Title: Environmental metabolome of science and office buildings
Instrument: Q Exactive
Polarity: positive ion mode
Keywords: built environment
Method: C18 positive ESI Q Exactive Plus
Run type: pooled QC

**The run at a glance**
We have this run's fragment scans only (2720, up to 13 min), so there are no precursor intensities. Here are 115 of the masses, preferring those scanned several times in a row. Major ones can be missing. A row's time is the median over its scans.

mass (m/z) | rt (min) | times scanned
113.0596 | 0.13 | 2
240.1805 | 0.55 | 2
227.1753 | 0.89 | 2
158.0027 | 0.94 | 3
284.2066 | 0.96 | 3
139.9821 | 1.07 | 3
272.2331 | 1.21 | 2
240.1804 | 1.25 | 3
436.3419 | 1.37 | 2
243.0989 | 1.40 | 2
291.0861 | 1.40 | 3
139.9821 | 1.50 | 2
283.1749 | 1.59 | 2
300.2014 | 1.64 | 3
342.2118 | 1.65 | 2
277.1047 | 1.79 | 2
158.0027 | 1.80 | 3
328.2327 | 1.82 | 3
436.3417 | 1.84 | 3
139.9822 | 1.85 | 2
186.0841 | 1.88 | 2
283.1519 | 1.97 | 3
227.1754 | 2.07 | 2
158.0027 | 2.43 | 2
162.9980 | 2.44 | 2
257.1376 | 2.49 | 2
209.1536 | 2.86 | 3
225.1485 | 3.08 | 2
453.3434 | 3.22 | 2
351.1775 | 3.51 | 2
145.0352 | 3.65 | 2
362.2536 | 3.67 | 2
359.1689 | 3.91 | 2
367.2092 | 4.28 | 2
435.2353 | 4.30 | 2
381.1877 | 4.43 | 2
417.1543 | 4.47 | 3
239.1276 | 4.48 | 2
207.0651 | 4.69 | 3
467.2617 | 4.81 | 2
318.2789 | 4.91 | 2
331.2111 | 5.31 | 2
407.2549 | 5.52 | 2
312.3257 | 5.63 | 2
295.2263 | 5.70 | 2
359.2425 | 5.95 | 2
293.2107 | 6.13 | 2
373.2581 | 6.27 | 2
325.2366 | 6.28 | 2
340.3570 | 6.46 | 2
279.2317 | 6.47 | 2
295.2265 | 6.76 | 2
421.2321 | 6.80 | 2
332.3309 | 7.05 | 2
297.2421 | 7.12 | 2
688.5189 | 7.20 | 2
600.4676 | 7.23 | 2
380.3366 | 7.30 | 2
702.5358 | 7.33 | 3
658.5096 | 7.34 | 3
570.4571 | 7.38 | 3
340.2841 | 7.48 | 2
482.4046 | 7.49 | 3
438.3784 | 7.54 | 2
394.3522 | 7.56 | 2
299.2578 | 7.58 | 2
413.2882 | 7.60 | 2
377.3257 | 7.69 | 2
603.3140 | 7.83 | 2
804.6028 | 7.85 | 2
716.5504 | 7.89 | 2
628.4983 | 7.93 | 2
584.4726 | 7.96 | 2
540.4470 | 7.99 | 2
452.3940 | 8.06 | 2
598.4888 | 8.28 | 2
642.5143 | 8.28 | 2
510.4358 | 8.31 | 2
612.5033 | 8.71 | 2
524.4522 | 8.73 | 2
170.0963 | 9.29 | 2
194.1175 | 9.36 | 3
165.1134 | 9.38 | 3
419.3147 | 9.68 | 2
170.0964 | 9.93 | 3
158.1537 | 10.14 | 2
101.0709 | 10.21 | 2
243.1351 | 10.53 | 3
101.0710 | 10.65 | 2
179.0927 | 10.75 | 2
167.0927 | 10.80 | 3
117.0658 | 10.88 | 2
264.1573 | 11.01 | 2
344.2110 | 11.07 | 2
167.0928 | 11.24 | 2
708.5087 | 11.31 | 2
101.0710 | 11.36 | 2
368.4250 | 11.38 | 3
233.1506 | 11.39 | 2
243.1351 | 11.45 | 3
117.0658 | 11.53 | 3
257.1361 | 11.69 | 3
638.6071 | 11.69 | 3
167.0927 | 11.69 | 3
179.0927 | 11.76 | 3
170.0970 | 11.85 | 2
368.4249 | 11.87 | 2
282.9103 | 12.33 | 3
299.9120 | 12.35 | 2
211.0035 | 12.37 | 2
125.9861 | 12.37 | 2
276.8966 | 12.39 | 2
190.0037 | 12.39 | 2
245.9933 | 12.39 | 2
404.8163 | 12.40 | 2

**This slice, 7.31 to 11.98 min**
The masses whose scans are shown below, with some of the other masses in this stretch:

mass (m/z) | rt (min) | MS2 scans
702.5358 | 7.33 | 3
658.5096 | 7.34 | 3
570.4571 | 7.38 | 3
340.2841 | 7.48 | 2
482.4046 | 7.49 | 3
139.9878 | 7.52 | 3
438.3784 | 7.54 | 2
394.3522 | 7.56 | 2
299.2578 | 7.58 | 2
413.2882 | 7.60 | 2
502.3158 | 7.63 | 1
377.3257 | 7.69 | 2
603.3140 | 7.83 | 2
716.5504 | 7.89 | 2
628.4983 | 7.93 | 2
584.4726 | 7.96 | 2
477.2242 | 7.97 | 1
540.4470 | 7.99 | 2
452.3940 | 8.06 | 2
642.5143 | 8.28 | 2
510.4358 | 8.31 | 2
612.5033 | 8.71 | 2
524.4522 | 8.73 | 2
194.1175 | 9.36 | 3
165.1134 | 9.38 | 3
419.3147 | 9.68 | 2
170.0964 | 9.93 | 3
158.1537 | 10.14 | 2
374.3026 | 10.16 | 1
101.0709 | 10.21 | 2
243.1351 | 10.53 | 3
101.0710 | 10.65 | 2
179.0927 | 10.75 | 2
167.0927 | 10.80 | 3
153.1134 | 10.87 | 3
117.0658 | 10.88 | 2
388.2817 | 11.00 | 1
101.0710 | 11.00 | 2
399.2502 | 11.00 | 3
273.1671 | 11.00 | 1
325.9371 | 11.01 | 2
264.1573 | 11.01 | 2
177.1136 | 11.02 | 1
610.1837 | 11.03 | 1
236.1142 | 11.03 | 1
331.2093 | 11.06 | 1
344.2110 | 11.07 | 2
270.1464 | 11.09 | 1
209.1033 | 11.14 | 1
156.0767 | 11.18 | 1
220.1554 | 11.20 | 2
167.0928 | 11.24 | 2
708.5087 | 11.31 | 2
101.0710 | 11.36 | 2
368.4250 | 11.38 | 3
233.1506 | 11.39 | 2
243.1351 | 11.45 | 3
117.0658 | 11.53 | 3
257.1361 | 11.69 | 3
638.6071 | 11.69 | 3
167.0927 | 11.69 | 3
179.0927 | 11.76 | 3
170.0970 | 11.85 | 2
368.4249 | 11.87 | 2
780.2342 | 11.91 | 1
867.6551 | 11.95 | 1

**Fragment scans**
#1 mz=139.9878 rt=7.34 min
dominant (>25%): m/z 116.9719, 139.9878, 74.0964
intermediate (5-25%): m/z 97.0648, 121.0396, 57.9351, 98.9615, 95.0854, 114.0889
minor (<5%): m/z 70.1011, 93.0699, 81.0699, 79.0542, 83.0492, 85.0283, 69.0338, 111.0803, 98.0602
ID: Likely inorganic or metal-containing ion. This scan alone may not settle the call.

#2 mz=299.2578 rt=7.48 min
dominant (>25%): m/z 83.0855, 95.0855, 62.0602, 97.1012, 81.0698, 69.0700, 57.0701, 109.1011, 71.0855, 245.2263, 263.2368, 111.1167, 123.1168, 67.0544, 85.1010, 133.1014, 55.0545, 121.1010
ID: C18H35O3+; most likely C18H34O3 as [M+H]+. No structure assigned. Likely class: Fatty Acyls.
Peaks: 263.2368 = C18H31O+ loss of 2 H2O | 245.2263 = C18H29+ loss of 3 H2O | 133.1014 = C10H13+ | 123.1168 = C9H15+ | 121.1010 = C9H13+ | 111.1167 = C8H15+ | 109.1011 = C8H13+ | 97.1012 = C7H13+ | 95.0855 = C7H11+ | 85.1010 = C6H13+ | 83.0855 = C6H11+ | 81.0698 = C6H9+ | 71.0855 = C5H11+ | 69.0700 = C5H9+ | 67.0544 = C5H7+ | 57.0701 = C4H9+ | 55.0545 = C4H7+

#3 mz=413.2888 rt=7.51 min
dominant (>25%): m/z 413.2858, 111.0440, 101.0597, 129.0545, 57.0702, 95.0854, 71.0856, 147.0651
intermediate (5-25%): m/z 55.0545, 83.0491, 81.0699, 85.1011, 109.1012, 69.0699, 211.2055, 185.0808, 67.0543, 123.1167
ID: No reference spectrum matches. Candidate ion formulas, none certain: C23H41O6+, score 0.73. The first would be C23H40O6 as [M+H]+. Under C23H41O6+: assigned ions: 211.2055 C14H27O+, 185.0808 C9H13O4+, 147.0651 C6H11O4+, 129.0545 C6H9O3+, 123.1167 C9H15+, 111.0440 C6H7O2+, 109.1012 C8H13+, 101.0597 C5H9O2+, 95.0854 C7H11+, 85.1011 C6H13+, 83.0491 C5H7O+, 81.0699 C6H9+, 71.0856 C5H11+, 69.0699 C5H9+, 67.0543 C5H7+, 57.0702 C4H9+, 55.0545 C4H7+.

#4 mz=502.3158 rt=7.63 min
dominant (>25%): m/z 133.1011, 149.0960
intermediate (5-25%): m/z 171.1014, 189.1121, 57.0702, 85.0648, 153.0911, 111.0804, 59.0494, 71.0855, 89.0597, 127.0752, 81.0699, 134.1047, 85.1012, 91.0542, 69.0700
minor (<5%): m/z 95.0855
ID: The ion is C29H44NO6+. Likely class: Benzene and substituted derivatives.
Peaks: 189.1121 = C9H17O4+ | 171.1014 = C9H15O3+ | 153.0911 = C9H13O2+ | 149.0960 = C10H13O+ | 133.1011 = C10H13+ | 127.0752 = C7H11O2+ | 111.0804 = C7H11O+ | 95.0855 = C7H11+ | 91.0542 = C7H7+ | 85.1012 = C6H13+ | 85.0648 = C5H9O+ | 81.0699 = C6H9+ | 71.0855 = C5H11+ | 69.0700 = C5H9+ | 59.0494 = C3H7O+ | 57.0702 = C4H9+

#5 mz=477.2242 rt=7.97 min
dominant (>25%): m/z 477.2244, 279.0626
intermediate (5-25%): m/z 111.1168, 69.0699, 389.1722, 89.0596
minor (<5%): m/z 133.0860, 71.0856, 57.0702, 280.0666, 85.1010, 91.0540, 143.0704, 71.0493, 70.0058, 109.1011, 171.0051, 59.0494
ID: C27H34NaO6+; most likely C27H34O6 as [M+Na]+. No structure assigned. Likely class: Benzene and substituted derivatives.
Ranked candidates for C27H34O6 [M+Na]+: CC(C)C(=O)OCC(C)(C)C(OC(=O)c1ccccc1C(=O)OCc1ccccc1)C(C)C 0.52 | CCCC(=O)OCC(C)(C)C(OC(=O)c1ccccc1C(=O)OCc1ccccc1)C(C)C 0.06 | other 0.42
Peaks: 477.2244 = precursor | 389.1722 = C23H26NaO4+ loss of C4H8O2 | 279.0626 = C15H12NaO4+ | 143.0704 = C7H11O3+ | 111.1168 = C8H15+ | 109.1011 = C8H13+ | 91.0540 = C7H7+ | 85.1010 = C6H13+ | 71.0856 = C5H11+ | 71.0493 = C4H7O+ | 69.0699 = C5H9+ | 59.0494 = C3H7O+ | 57.0702 = C4H9+

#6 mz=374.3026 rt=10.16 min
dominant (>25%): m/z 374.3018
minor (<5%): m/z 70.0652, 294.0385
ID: The ion is C22H41NNaO2+. This ion alone may not settle the call.
Peaks: 374.3018 = precursor | 70.0652 = C4H8N+

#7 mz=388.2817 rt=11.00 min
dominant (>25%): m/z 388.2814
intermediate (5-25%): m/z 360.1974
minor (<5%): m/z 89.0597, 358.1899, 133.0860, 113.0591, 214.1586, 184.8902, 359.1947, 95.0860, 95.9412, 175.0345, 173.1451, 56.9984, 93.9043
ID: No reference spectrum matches. No formula scored well. Low-mass fragments fit 133.0860 C6H13O3+, 113.0591 C6H9O2+, 89.0597 C4H9O2+. Often a marker: 133.0860 (polyethylene glycol unit), 89.0597 (polyethylene glycol unit); isomers are possible.

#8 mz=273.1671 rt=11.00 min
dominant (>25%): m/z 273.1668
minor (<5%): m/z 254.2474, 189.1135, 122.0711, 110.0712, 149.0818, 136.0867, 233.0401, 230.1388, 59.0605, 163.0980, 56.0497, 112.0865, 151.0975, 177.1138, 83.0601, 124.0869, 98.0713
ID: Tentative composition C12H26NaO5+. This ion alone may not settle the call.

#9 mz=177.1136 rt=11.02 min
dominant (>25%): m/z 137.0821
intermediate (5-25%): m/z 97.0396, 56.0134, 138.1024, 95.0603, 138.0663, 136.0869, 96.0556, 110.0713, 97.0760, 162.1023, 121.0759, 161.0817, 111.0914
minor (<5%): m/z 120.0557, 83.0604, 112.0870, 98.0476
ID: Tentative composition C9H13N4+. This ion alone may not settle the call.
Peaks: 161.0817 = C8H9N4+ loss of CH4 | 138.1024 = C7H12N3+ loss of C2HN | 137.0821 = C6H9N4+ loss of C3H4 | 136.0869 = C7H10N3+ loss of C2H3N | 121.0759 = C7H9N2+ loss of C2H4N2 | 120.0557 = C6H6N3+ loss of C3H7N | 112.0870 = C5H10N3+ loss of C4H3N | 111.0914 = C6H11N2+ loss of C3H2N2 | 110.0713 = C5H8N3+ loss of C4H5N | 97.0760 = C5H9N2+ loss of C4H4N2 | 96.0556 = C4H6N3+ loss of C5H7N | 95.0603 = C5H7N2+ loss of C4H6N2 | 83.0604 = C4H7N2+ loss of C5H6N2

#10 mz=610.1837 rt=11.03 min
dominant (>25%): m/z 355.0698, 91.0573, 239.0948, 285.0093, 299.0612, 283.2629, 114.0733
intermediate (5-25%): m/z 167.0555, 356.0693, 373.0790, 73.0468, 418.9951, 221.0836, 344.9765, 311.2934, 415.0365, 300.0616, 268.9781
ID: Likely siloxane background ion.

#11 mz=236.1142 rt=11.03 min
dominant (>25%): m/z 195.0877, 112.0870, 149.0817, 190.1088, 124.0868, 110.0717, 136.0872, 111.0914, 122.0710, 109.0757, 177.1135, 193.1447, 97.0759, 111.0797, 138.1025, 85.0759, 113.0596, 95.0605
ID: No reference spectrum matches. Candidate ion formulas, none certain: C10H14N5O2+, score 0.87. Under C10H14N5O2+: assigned product ions: 195.0877 C8H11N4O2+, 190.1088 C9H12N5+, 149.0817 C7H9N4+, 138.1025 C7H12N3+, 136.0872 C7H10N3+, 124.0868 C6H10N3+, 122.0710 C6H8N3+, 113.0596 C6H9O2+, 112.0870 C5H10N3+, 111.0914 C6H11N2+, 111.0797 C7H11O+, 110.0717 C5H8N3+, 109.0757 C6H9N2+, 97.0759 C5H9N2+, 95.0605 C5H7N2+, 85.0759 C4H9N2+. Neutral losses: CH2O2 to 190.1088.

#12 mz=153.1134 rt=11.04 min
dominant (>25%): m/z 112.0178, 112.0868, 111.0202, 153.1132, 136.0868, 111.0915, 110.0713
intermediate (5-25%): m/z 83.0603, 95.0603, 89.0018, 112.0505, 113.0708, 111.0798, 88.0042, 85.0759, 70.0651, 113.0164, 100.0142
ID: The ion is C7H13N4+.
Peaks: 153.1132 = precursor | 136.0868 = C7H10N3+ loss of NH3 | 112.0868 = C5H10N3+ loss of C2H3N | 111.0915 = C6H11N2+ loss of CH2N2 | 110.0713 = C5H8N3+ loss of C2H5N | 95.0603 = C5H7N2+ loss of C2H6N2 | 85.0759 = C4H9N2+ loss of C3H4N2 | 83.0603 = C4H7N2+ loss of C3H6N2 | 70.0651 = C4H8N+ loss of C3H5N3

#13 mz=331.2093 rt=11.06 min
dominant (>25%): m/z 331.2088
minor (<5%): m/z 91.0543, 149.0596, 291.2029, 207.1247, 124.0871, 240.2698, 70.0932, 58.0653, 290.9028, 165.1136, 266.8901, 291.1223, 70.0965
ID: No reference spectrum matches. No formula scored well. Low-mass fragments fit 165.1136 C8H13N4+, 124.0871 C6H10N3+, 91.0543 C7H7+, 58.0653 C3H8N+. Often a marker: 91.0543 (benzyl or tropylium); isomers are possible.

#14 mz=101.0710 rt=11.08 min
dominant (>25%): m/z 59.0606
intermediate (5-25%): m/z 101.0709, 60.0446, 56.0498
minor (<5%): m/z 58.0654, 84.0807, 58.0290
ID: C4H9N2O+; most likely C4H8N2O as [M+H]+. No structure assigned.
Peaks: 101.0709 = precursor | 60.0446 = C2H6NO+ loss of C2H3N | 59.0606 = C2H7N2+ loss of C2H2O | 58.0654 = C3H8N+ loss of HNCO | 56.0498 = C3H6N+ loss of CH3NO

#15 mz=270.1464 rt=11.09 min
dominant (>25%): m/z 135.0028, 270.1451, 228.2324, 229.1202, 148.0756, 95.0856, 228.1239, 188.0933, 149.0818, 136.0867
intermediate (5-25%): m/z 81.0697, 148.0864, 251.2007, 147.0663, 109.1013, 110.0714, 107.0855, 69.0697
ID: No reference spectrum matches. No formula scored well. Low-mass fragments fit 149.0818 C7H9N4+, 148.0864 C8H10N3+, 147.0663 C7H7N4+, 136.0867 C7H10N3+, 110.0714 C5H8N3+, 109.1013 C8H13+, 107.0855 C8H11+, 95.0856 C7H11+, 81.0697 C6H9+, 69.0697 C5H9+.

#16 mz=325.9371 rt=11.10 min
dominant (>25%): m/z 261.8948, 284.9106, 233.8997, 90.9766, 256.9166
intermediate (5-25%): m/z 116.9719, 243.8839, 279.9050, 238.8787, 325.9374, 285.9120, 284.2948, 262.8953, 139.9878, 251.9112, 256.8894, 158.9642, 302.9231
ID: Likely inorganic or metal-containing ion.

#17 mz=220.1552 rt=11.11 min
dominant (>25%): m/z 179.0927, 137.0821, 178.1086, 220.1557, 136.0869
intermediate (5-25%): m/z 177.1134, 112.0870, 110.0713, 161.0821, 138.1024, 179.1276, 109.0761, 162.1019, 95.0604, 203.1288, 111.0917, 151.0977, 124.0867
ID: Tentative composition C11H18N5+.
Peaks: 220.1557 = precursor | 203.1288 = C11H15N4+ loss of NH3 | 178.1086 = C8H12N5+ loss of C3H6 | 162.1019 = C9H12N3+ loss of C2H6N2 | 161.0821 = C8H9N4+ loss of C3H9N | 151.0977 = C7H11N4+ loss of C4H7N | 138.1024 = C7H12N3+ loss of C4H6N2 | 137.0821 = C6H9N4+ loss of C5H9N | 136.0869 = C7H10N3+ loss of C4H8N2 | 124.0867 = C6H10N3+ loss of C5H8N2 | 112.0870 = C5H10N3+ | 111.0917 = C6H11N2+ | 110.0713 = C5H8N3+ | 109.0761 = C6H9N2+ | 95.0604 = C5H7N2+

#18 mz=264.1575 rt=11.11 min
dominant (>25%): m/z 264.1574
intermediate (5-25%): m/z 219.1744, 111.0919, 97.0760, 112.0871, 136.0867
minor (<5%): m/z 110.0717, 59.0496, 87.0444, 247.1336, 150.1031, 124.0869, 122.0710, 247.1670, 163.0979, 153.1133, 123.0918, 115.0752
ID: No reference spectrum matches. No formula scored well. Low-mass fragments fit 163.0979 C8H11N4+, 153.1133 C7H13N4+, 115.0752 C6H11O2+, 112.0871 C5H10N3+, 111.0919 C6H11N2+, 97.0760 C5H9N2+, 87.0444 C4H7O2+, 59.0496 C3H7O+.

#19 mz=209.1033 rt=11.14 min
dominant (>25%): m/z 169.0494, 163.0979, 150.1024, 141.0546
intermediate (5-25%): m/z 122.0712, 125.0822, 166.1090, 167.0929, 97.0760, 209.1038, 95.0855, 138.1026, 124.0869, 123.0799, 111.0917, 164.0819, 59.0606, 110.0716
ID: Tentative composition C9H13N4O2+. This scan alone may not settle the call.
Peaks: 209.1038 = precursor | 167.0929 = C7H11N4O+ loss of C2H2O | 164.0819 = C8H10N3O+ loss of CH3NO | 163.0979 = C8H11N4+ loss of CH2O2 | 150.1024 = C8H12N3+ loss of CHNO2 | 138.1026 = C7H12N3+ loss of C2HNO2 | 125.0822 = C5H9N4+ loss of C4H4O2 | 124.0869 = C6H10N3+ loss of C3H3NO2 | 122.0712 = C6H8N3+ loss of C3H5NO2 | 111.0917 = C6H11N2+ loss of C3H2N2O2 | 110.0716 = C5H8N3+ loss of C4H5NO2 | 97.0760 = C5H9N2+ | 95.0855 = C7H11+ | 59.0606 = C2H7N2+

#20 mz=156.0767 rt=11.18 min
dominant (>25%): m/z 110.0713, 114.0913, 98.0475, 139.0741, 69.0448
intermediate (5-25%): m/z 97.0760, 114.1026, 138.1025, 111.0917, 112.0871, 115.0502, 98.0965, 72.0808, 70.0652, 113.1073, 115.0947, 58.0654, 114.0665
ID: Tentatively histidine, NC(Cc1c[nH]cn1)C(=O)O (C6H9N3O2, [M+H]+).
Ranked candidates for C6H9N3O2 [M+H]+: histidine, NC(Cc1c[nH]cn1)C(=O)O 0.56 | other 0.44
Peaks: 139.0741 = C6H9N3O+• | 115.0502 = C4H7N2O2+ loss of C2H3N | 114.0665 = C4H8N3O+ loss of C2H2O | 112.0871 = C5H10N3+ loss of CO2 | 110.0713 = C5H8N3+ loss of CH2O2 | 97.0760 = C5H9N2+ loss of CHNO2 | 72.0808 = C4H10N+ loss of C2N2O2 | 70.0652 = C4H8N+ loss of C2H2N2O2 | 69.0448 = C3H5N2+ loss of C3H5NO2 | 58.0654 = C3H8N+ loss of C3H2N2O2

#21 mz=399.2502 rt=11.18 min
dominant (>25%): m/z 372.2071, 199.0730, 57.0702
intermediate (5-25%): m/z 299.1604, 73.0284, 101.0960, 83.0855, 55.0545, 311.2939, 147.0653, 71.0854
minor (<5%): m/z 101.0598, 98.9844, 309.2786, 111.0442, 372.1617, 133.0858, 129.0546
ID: Tri(butoxyethyl)phosphate, CCCCOCCOP(=O)(OCCOCCCC)OCCOCCCC; C18H39O7P, [M+H]+. No standard was run. Likely class: Organic phosphoric acids and derivatives.
Ranked candidates for C18H39O7P [M+H]+: Tri(butoxyethyl)phosphate, CCCCOCCOP(=O)(OCCOCCCC)OCCOCCCC 0.93 | other 0.07
Peaks: 199.0730 = C6H16O5P+ | 147.0653 = C6H11O4+ | 111.0442 = C6H7O2+ | 101.0960 = C6H13O+ from *CCOCCCC | 101.0598 = C5H9O2+ | 98.9844 = H4O4P+ | 83.0855 = C6H11+ | 73.0284 = C3H5O2+ | 71.0854 = C5H11+ | 57.0702 = C4H9+ from *CCCC | 55.0545 = C4H7+

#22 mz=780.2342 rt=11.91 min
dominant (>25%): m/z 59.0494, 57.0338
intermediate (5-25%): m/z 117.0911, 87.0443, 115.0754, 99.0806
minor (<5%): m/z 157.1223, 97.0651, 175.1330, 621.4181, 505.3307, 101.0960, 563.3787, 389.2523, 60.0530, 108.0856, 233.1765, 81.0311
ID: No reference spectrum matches. No formula scored well. Low-mass fragments fit 117.0911 C6H13O2+, 115.0754 C6H11O2+, 99.0806 C6H11O+, 87.0443 C4H7O2+, 59.0494 C3H7O+, 57.0338 C3H5O+.

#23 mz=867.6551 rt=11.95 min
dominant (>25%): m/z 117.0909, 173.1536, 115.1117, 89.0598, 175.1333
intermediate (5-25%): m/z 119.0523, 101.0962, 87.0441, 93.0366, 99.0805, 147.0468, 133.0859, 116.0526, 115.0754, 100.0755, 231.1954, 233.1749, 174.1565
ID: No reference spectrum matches. No formula scored well. Low-mass fragments fit 173.1536 C10H21O2+, 133.0859 C6H13O3+, 117.0909 C6H13O2+, 115.1117 C7H15O+, 115.0754 C6H11O2+, 101.0962 C6H13O+, 100.0755 C5H10NO+, 99.0805 C6H11O+, 89.0598 C4H9O2+, 87.0441 C4H7O2+. Often a marker: 133.0859 (polyethylene glycol unit), 89.0598 (polyethylene glycol unit); isomers are possible.

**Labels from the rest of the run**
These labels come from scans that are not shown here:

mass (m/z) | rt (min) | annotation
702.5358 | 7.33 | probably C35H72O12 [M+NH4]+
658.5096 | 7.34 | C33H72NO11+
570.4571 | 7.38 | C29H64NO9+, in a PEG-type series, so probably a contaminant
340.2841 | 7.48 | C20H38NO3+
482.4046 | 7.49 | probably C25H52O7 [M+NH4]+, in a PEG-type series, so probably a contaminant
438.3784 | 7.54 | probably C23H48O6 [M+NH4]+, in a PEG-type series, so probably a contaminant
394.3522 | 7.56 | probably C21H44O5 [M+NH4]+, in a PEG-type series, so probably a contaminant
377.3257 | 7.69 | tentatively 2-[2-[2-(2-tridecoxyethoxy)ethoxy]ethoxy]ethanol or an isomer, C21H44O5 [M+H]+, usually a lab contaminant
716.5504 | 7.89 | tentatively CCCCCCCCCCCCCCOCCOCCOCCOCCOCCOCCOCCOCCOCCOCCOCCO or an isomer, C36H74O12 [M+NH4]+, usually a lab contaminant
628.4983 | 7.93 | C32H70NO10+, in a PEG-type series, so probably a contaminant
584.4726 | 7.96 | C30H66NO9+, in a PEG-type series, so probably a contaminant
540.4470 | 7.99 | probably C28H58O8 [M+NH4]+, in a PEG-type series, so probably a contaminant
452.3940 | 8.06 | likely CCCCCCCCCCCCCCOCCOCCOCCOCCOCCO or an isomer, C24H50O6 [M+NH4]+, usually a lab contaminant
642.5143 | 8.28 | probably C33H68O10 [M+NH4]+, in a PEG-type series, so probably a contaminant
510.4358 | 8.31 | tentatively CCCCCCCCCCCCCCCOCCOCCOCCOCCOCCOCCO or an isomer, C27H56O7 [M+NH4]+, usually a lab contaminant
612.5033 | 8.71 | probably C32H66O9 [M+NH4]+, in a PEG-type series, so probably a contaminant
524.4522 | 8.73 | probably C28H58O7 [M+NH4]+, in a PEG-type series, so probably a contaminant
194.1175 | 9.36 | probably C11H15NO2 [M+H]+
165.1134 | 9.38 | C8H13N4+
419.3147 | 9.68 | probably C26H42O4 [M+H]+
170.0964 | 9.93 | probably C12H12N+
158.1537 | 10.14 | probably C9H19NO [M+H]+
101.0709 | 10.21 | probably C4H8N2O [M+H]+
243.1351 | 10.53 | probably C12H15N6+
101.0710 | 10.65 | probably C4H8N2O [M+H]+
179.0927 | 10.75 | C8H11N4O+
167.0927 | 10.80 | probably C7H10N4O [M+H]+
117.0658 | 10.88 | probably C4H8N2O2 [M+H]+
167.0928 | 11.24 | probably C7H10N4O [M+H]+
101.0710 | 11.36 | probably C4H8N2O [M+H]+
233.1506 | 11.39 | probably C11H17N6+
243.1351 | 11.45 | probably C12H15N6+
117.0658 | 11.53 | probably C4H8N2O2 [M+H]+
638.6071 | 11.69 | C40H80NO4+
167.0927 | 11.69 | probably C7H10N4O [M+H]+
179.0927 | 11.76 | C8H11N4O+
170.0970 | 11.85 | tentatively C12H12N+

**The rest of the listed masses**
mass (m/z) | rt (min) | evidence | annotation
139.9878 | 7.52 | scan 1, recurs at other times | probably an inorganic or metal-containing ion (perhaps background, or a peak's tail)
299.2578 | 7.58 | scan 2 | probably C18H34O3 [M+H]+
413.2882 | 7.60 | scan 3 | not assigned
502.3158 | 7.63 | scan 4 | C29H44NO6+
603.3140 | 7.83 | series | probably an ethoxylated polymer, in a series 44.026 Da apart in neutral mass
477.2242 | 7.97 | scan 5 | probably C27H34O6 [M+Na]+
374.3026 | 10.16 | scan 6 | probably C22H41NNaO2+
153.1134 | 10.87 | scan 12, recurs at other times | C7H13N4+ (perhaps background, or a peak's tail)
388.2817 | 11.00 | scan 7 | not assigned
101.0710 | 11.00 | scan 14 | probably C4H8N2O [M+H]+
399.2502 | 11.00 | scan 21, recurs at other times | Tri(butoxyethyl)phosphate, C18H39O7P [M+H]+, usually a lab contaminant (perhaps background, or a peak's tail)
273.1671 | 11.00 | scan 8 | tentatively C12H26NaO5+
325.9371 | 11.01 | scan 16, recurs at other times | probably an inorganic or metal-containing ion (perhaps background, or a peak's tail)
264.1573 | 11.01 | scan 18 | not assigned
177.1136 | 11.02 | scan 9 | tentatively C9H13N4+
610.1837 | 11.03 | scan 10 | probably a siloxane background ion
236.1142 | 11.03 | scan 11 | not assigned
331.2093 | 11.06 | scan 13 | not assigned
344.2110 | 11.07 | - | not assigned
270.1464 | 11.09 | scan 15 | not assigned
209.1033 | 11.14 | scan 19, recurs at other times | tentatively C9H13N4O2+ (perhaps background, or a peak's tail)
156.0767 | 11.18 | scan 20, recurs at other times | tentatively histidine, C6H9N3O2 [M+H]+ (perhaps background, or a peak's tail)
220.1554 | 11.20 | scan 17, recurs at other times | tentatively C11H18N5+ (perhaps background, or a peak's tail)
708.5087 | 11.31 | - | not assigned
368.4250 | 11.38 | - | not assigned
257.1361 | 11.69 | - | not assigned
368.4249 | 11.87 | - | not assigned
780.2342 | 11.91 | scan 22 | not assigned
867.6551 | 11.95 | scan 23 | not assigned